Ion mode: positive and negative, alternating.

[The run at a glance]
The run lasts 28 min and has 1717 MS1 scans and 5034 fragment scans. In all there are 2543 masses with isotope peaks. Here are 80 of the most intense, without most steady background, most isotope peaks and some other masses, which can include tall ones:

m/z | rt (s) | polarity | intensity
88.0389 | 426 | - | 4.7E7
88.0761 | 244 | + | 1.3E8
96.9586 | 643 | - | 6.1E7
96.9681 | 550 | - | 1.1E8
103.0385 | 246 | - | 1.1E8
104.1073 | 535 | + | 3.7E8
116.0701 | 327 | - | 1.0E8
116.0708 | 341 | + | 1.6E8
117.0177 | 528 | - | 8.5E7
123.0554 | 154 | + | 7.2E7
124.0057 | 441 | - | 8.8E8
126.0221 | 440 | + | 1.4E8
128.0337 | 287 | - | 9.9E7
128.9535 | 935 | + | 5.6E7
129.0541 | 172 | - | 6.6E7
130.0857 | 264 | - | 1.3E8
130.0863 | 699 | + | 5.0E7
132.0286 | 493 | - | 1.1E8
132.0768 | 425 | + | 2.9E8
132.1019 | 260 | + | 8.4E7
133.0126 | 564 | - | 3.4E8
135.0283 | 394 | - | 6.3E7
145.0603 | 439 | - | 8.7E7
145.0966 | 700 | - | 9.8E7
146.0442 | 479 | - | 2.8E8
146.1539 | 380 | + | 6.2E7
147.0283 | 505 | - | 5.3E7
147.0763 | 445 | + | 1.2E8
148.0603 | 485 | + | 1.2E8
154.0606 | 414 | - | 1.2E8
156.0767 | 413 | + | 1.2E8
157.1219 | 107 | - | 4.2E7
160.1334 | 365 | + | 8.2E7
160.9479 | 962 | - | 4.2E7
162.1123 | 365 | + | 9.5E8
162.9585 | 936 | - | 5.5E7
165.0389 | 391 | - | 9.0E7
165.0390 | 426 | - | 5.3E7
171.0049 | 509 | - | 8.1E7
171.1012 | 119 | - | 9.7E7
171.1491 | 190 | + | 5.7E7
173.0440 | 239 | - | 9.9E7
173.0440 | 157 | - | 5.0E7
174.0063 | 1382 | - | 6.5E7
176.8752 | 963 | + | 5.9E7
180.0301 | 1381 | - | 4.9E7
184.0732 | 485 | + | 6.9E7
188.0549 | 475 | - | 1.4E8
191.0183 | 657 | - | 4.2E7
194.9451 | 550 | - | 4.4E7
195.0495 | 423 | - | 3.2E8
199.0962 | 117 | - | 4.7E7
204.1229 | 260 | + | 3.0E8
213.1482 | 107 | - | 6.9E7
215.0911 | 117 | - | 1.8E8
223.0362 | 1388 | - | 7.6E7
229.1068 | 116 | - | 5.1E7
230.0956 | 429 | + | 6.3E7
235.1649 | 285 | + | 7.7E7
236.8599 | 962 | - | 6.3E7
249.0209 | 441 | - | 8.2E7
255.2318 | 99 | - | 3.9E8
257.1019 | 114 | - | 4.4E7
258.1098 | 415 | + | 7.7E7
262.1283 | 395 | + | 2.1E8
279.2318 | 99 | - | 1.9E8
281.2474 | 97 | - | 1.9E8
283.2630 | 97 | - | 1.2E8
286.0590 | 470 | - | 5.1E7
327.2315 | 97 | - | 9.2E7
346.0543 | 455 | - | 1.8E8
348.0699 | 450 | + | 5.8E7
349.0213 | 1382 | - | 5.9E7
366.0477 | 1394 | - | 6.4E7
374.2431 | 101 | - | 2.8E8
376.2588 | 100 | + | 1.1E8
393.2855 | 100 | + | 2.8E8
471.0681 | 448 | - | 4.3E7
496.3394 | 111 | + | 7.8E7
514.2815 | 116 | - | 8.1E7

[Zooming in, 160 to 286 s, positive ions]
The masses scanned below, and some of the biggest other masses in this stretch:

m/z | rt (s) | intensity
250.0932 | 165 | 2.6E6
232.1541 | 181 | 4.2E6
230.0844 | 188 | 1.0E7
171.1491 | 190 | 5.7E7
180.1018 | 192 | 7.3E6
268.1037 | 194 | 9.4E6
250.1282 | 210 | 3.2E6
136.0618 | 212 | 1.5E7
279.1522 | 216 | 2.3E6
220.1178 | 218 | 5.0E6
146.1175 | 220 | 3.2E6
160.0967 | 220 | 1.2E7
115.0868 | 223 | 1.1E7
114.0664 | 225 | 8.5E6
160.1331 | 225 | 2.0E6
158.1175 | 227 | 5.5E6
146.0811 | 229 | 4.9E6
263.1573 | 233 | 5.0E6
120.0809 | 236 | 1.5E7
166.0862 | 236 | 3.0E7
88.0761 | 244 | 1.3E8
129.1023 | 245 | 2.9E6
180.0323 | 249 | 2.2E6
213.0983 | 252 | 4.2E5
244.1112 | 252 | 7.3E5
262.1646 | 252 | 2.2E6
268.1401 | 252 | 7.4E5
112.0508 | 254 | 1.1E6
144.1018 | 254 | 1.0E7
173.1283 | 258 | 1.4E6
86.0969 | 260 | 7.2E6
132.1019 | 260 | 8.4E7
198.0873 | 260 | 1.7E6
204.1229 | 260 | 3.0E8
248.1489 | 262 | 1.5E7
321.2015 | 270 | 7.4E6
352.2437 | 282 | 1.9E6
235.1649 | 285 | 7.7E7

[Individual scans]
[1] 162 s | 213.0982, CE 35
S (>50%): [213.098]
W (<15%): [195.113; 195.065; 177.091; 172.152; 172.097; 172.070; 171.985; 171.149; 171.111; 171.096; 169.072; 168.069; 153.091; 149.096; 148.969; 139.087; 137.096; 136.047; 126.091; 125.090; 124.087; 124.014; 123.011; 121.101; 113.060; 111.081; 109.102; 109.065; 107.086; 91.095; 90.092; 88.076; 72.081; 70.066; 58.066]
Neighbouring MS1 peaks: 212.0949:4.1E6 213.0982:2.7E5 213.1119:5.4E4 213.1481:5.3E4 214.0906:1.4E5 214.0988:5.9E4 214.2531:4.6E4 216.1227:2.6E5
Ion formula C7H18NO4S+; adduct and structure open. What was isolated is the M+1 isotope of that ion.

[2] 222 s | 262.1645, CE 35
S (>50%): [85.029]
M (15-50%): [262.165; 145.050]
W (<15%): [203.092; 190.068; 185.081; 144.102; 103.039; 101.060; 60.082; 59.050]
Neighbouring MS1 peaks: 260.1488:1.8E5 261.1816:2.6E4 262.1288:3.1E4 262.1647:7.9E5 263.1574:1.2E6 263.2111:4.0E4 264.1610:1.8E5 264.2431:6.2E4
acylcarnitine; CAR 5:0;O; C12H23NO5; [M+H]+.
Peak assignments:
m/z 60.082 C3H10N+
m/z 85.029 C4H5O2+
m/z 103.039 C4H7O3+
m/z 145.050 C6H9O4+
m/z 185.081 C9H13O4+
m/z 262.165 C12H24NO5+ (precursor)

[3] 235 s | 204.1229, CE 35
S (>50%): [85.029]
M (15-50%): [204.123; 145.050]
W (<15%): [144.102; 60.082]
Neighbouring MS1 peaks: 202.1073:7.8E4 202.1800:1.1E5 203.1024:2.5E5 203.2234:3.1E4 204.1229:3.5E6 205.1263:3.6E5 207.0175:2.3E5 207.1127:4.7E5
Ion formula C9H18NO4+; adduct and structure open. Confidence 1.00. Class: Carboxylic acids and derivatives.
Peak assignments:
m/z 60.082 C3H10N+
m/z 85.029 C4H5O2+
m/z 144.102 C7H14NO2+ (loss of C2H4O2)
m/z 145.050 C6H9O4+ (loss of C3H9N)
m/z 204.123 C9H18NO4+ (precursor)

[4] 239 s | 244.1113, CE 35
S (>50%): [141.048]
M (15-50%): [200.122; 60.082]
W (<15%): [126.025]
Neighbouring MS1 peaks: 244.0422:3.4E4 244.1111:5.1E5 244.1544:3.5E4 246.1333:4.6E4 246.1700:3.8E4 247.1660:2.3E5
[M+H]+ of C10H17N3O2S, probably S-methyl-ergothioneine, CSc1ncc(CC(C(=O)[O-])[N+](C)(C)C)[nH]1. Confidence 0.80. Class: Carboxylic acids and derivatives.
Chance of each structure for C10H17N3O2S [M+H]+:
S-methyl-ergothioneine, CSc1ncc(CC(C(=O)[O-])[N+](C)(C)C)[nH]1: 0.80
not listed: 0.20
Peak assignments:
m/z 60.082 C3H10N+ protonated trimethylamine
m/z 141.048 C6H9N2S+
m/z 200.122 C9H18N3S+ (loss of CO2)

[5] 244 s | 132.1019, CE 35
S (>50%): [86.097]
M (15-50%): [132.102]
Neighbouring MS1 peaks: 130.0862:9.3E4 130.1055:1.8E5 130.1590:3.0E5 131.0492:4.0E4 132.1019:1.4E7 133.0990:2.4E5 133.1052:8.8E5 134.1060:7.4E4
Tentatively Leucine, CC(C)CC(N)C(=O)O or a related isomer (C6H13NO2, [M+H]+). Confidence 0.51. Class: Carboxylic acids and derivatives. This scan alone may not settle the call.
Peak assignments:
m/z 86.097 C5H12N+ (loss of CH2O2)
m/z 132.102 C6H14NO2+ (precursor)

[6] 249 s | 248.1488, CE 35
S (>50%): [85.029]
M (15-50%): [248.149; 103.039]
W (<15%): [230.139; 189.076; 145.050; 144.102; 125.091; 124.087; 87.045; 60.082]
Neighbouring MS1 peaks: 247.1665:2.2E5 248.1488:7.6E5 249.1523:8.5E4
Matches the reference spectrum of CAR 4:0;O: C11H21NO5, ion [M+H]+. (acylcarnitine).
Peak assignments:
m/z 60.082 C3H10N+
m/z 85.029 C4H5O2+
m/z 103.039 C4H7O3+
m/z 144.102 C7H14NO2+
m/z 189.076 C8H13O5+ (loss of C3H9N)
m/z 248.149 C11H22NO5+ (precursor)

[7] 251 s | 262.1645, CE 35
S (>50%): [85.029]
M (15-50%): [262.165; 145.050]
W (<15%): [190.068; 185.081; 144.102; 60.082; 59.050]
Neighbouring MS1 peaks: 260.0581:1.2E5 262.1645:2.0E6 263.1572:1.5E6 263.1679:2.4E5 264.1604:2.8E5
[M+H]+ of CAR 5:0;O, C12H23NO5 (rule-based lipid annotation).
Peak assignments:
m/z 60.082 C3H10N+
m/z 85.029 C4H5O2+
m/z 145.050 C6H9O4+
m/z 185.081 C9H13O4+
m/z 262.165 C12H24NO5+ (precursor)

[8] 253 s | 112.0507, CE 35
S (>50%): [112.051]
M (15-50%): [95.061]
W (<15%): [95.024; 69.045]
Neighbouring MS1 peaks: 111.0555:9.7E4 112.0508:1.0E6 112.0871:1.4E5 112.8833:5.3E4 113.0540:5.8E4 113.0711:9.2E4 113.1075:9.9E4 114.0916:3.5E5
Ion formula C4H6N3O+; adduct and structure open.

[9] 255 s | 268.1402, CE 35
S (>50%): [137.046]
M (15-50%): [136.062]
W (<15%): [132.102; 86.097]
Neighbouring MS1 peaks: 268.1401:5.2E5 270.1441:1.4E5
Likely formula C11H17N5O3 ([M+H]+, ion C11H18N5O3+). Confidence 0.90. Class: Carboxylic acids and derivatives.
Peak assignments:
m/z 86.097 C5H12N+
m/z 132.102 C6H14NO2+
m/z 136.062 C5H6N5+
m/z 137.046 C5H5N4O+

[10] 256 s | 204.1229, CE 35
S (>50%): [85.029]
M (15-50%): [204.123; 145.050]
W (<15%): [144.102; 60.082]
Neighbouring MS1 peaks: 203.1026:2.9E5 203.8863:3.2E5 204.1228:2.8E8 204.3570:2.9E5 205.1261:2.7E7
Ion formula C9H18NO4+; adduct and structure open. Confidence 1.00. Class: Carboxylic acids and derivatives.
Peak assignments:
m/z 60.082 C3H10N+
m/z 85.029 C4H5O2+
m/z 144.102 C7H14NO2+ (loss of C2H4O2)
m/z 145.050 C6H9O4+ (loss of C3H9N)
m/z 204.123 C9H18NO4+ (precursor)

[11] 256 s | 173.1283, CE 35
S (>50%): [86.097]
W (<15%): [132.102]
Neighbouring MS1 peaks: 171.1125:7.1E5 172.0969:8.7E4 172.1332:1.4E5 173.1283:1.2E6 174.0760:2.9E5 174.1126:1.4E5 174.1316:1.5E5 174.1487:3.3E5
Likely formula C8H16N2O2 ([M+H]+, ion C8H17N2O2+). Confidence 0.80. Class: Carboxylic acids and derivatives.
Peak assignments:
m/z 86.097 C5H12N+ (loss of C3H5NO2)
m/z 132.102 C6H14NO2+ (loss of C2H3N)

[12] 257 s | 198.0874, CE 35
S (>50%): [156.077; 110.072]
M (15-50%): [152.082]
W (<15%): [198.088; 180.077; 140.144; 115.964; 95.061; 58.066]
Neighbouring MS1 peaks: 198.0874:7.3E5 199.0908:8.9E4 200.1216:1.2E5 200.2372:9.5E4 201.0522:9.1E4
Neutral formula C8H11N3O3 ([M+H]+); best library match N-Acetylhistidine, SMILES CC(=O)NC(Cc1cnc[nH]1)C(=O)O. Compound class: Organic acids and derivatives / Carboxylic acids and derivatives.
Peak assignments:
m/z 95.061 C5H7N2+
m/z 110.072 C5H8N3+ histidine immonium
m/z 152.082 C7H10N3O+ (loss of CH2O2)
m/z 156.077 C6H10N3O2+ (loss of C2H2O)
m/z 180.077 C8H10N3O2+ (loss of H2O)
m/z 198.088 C8H12N3O3+ (precursor)

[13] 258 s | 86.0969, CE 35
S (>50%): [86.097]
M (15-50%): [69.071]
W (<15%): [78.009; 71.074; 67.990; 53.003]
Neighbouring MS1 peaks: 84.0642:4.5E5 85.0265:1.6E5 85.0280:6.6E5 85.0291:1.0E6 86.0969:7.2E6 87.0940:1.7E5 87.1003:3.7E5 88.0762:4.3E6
This mass peaks at the same time as that of scan 5, which has this ion among its fragments, so it may be a piece formed before the scan. Going by this scan only: Ion formula C5H12N+; adduct and structure open. Confidence 0.92.
Peak assignments:
m/z 69.071 C5H9+ (loss of NH3)
m/z 86.097 C5H12N+ (precursor)

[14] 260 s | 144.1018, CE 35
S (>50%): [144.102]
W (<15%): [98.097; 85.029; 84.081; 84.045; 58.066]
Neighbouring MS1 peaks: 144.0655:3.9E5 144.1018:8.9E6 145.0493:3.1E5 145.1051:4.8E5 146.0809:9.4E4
Ion formula C7H14NO2+; adduct and structure open. Confidence 0.98.
Peak assignments:
m/z 58.066 C3H8N+ (loss of C4H6O2)
m/z 84.045 C4H6NO+ (loss of C3H8O)
m/z 84.081 C5H10N+ (loss of C2H4O2)
m/z 85.029 C4H5O2+ (loss of C3H9N)
m/z 98.097 C6H12N+ (loss of CH2O2)
m/z 144.102 C7H14NO2+ (precursor)

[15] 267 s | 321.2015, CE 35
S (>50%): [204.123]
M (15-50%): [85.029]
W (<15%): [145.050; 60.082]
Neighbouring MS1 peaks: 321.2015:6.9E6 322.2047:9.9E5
Best ion formula, uncertain: C14H29N2O6+. Confidence 0.67.
Peak assignments:
m/z 60.082 C3H10N+
m/z 85.029 C4H5O2+
m/z 145.050 C6H9O4+
m/z 204.123 C9H18NO4+

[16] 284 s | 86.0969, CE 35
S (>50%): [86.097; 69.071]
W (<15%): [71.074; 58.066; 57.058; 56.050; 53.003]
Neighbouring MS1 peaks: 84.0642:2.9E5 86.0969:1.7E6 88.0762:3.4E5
This mass peaks at the same time as that of scan 5, whose fragments include this mass, so it may be a piece formed before the scan. Without that clue: Likely formula C5H11N ([M+H]+, ion C5H12N+). Confidence 0.82.
Peak assignments:
m/z 56.050 C3H6N+ (loss of C2H6)
m/z 58.066 C3H8N+ (loss of C2H4)
m/z 69.071 C5H9+ (loss of NH3)
m/z 86.097 C5H12N+ (precursor)

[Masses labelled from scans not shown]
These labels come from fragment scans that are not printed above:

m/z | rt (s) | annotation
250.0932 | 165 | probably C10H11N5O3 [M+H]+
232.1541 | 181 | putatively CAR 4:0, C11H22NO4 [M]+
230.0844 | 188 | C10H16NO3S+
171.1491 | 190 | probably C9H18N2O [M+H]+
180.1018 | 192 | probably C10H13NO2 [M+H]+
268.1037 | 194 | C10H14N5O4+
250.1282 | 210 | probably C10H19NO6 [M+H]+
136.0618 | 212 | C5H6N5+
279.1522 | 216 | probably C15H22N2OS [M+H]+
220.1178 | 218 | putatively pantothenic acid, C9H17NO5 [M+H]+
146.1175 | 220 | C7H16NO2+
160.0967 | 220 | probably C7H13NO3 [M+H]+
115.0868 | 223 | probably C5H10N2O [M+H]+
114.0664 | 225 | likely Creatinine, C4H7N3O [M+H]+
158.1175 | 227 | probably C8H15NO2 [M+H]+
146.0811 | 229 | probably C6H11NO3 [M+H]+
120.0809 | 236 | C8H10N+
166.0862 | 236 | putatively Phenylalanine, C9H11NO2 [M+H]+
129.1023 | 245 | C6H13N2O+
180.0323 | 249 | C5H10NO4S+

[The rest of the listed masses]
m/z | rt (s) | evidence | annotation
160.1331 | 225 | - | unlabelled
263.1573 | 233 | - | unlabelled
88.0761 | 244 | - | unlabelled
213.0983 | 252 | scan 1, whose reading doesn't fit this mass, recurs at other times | unlabelled (perhaps background, or a peak's tail)
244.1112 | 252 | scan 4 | likely S-methyl-ergothioneine, C10H17N3O2S [M+H]+
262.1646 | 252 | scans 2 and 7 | CAR 5:0;O, C12H23NO5 [M+H]+
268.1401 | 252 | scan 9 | probably C11H17N5O3 [M+H]+
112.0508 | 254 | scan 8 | probably C4H6N3O+
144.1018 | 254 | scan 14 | C7H14NO2+
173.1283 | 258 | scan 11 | probably C8H16N2O2 [M+H]+
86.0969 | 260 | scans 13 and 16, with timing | C5H12N+, probably an in-source fragment of the molecule that gives 132.1019 (tentatively Leucine or an isomer)
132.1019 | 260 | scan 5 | tentatively Leucine or an isomer, C6H13NO2 [M+H]+
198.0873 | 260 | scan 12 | putatively N-Acetylhistidine, C8H11N3O3 [M+H]+
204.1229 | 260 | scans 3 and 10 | C9H18NO4+
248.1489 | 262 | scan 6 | putatively CAR 4:0;O, C11H21NO5 [M+H]+
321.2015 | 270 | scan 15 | tentatively C14H29N2O6+
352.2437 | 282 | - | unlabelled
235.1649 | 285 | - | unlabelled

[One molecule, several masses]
- At 260 s, 2 masses probably come from one molecule, tentatively Leucine or an isomer (C6H13NO2): 132.1019 [M+H]+ and 86.0969 fragment.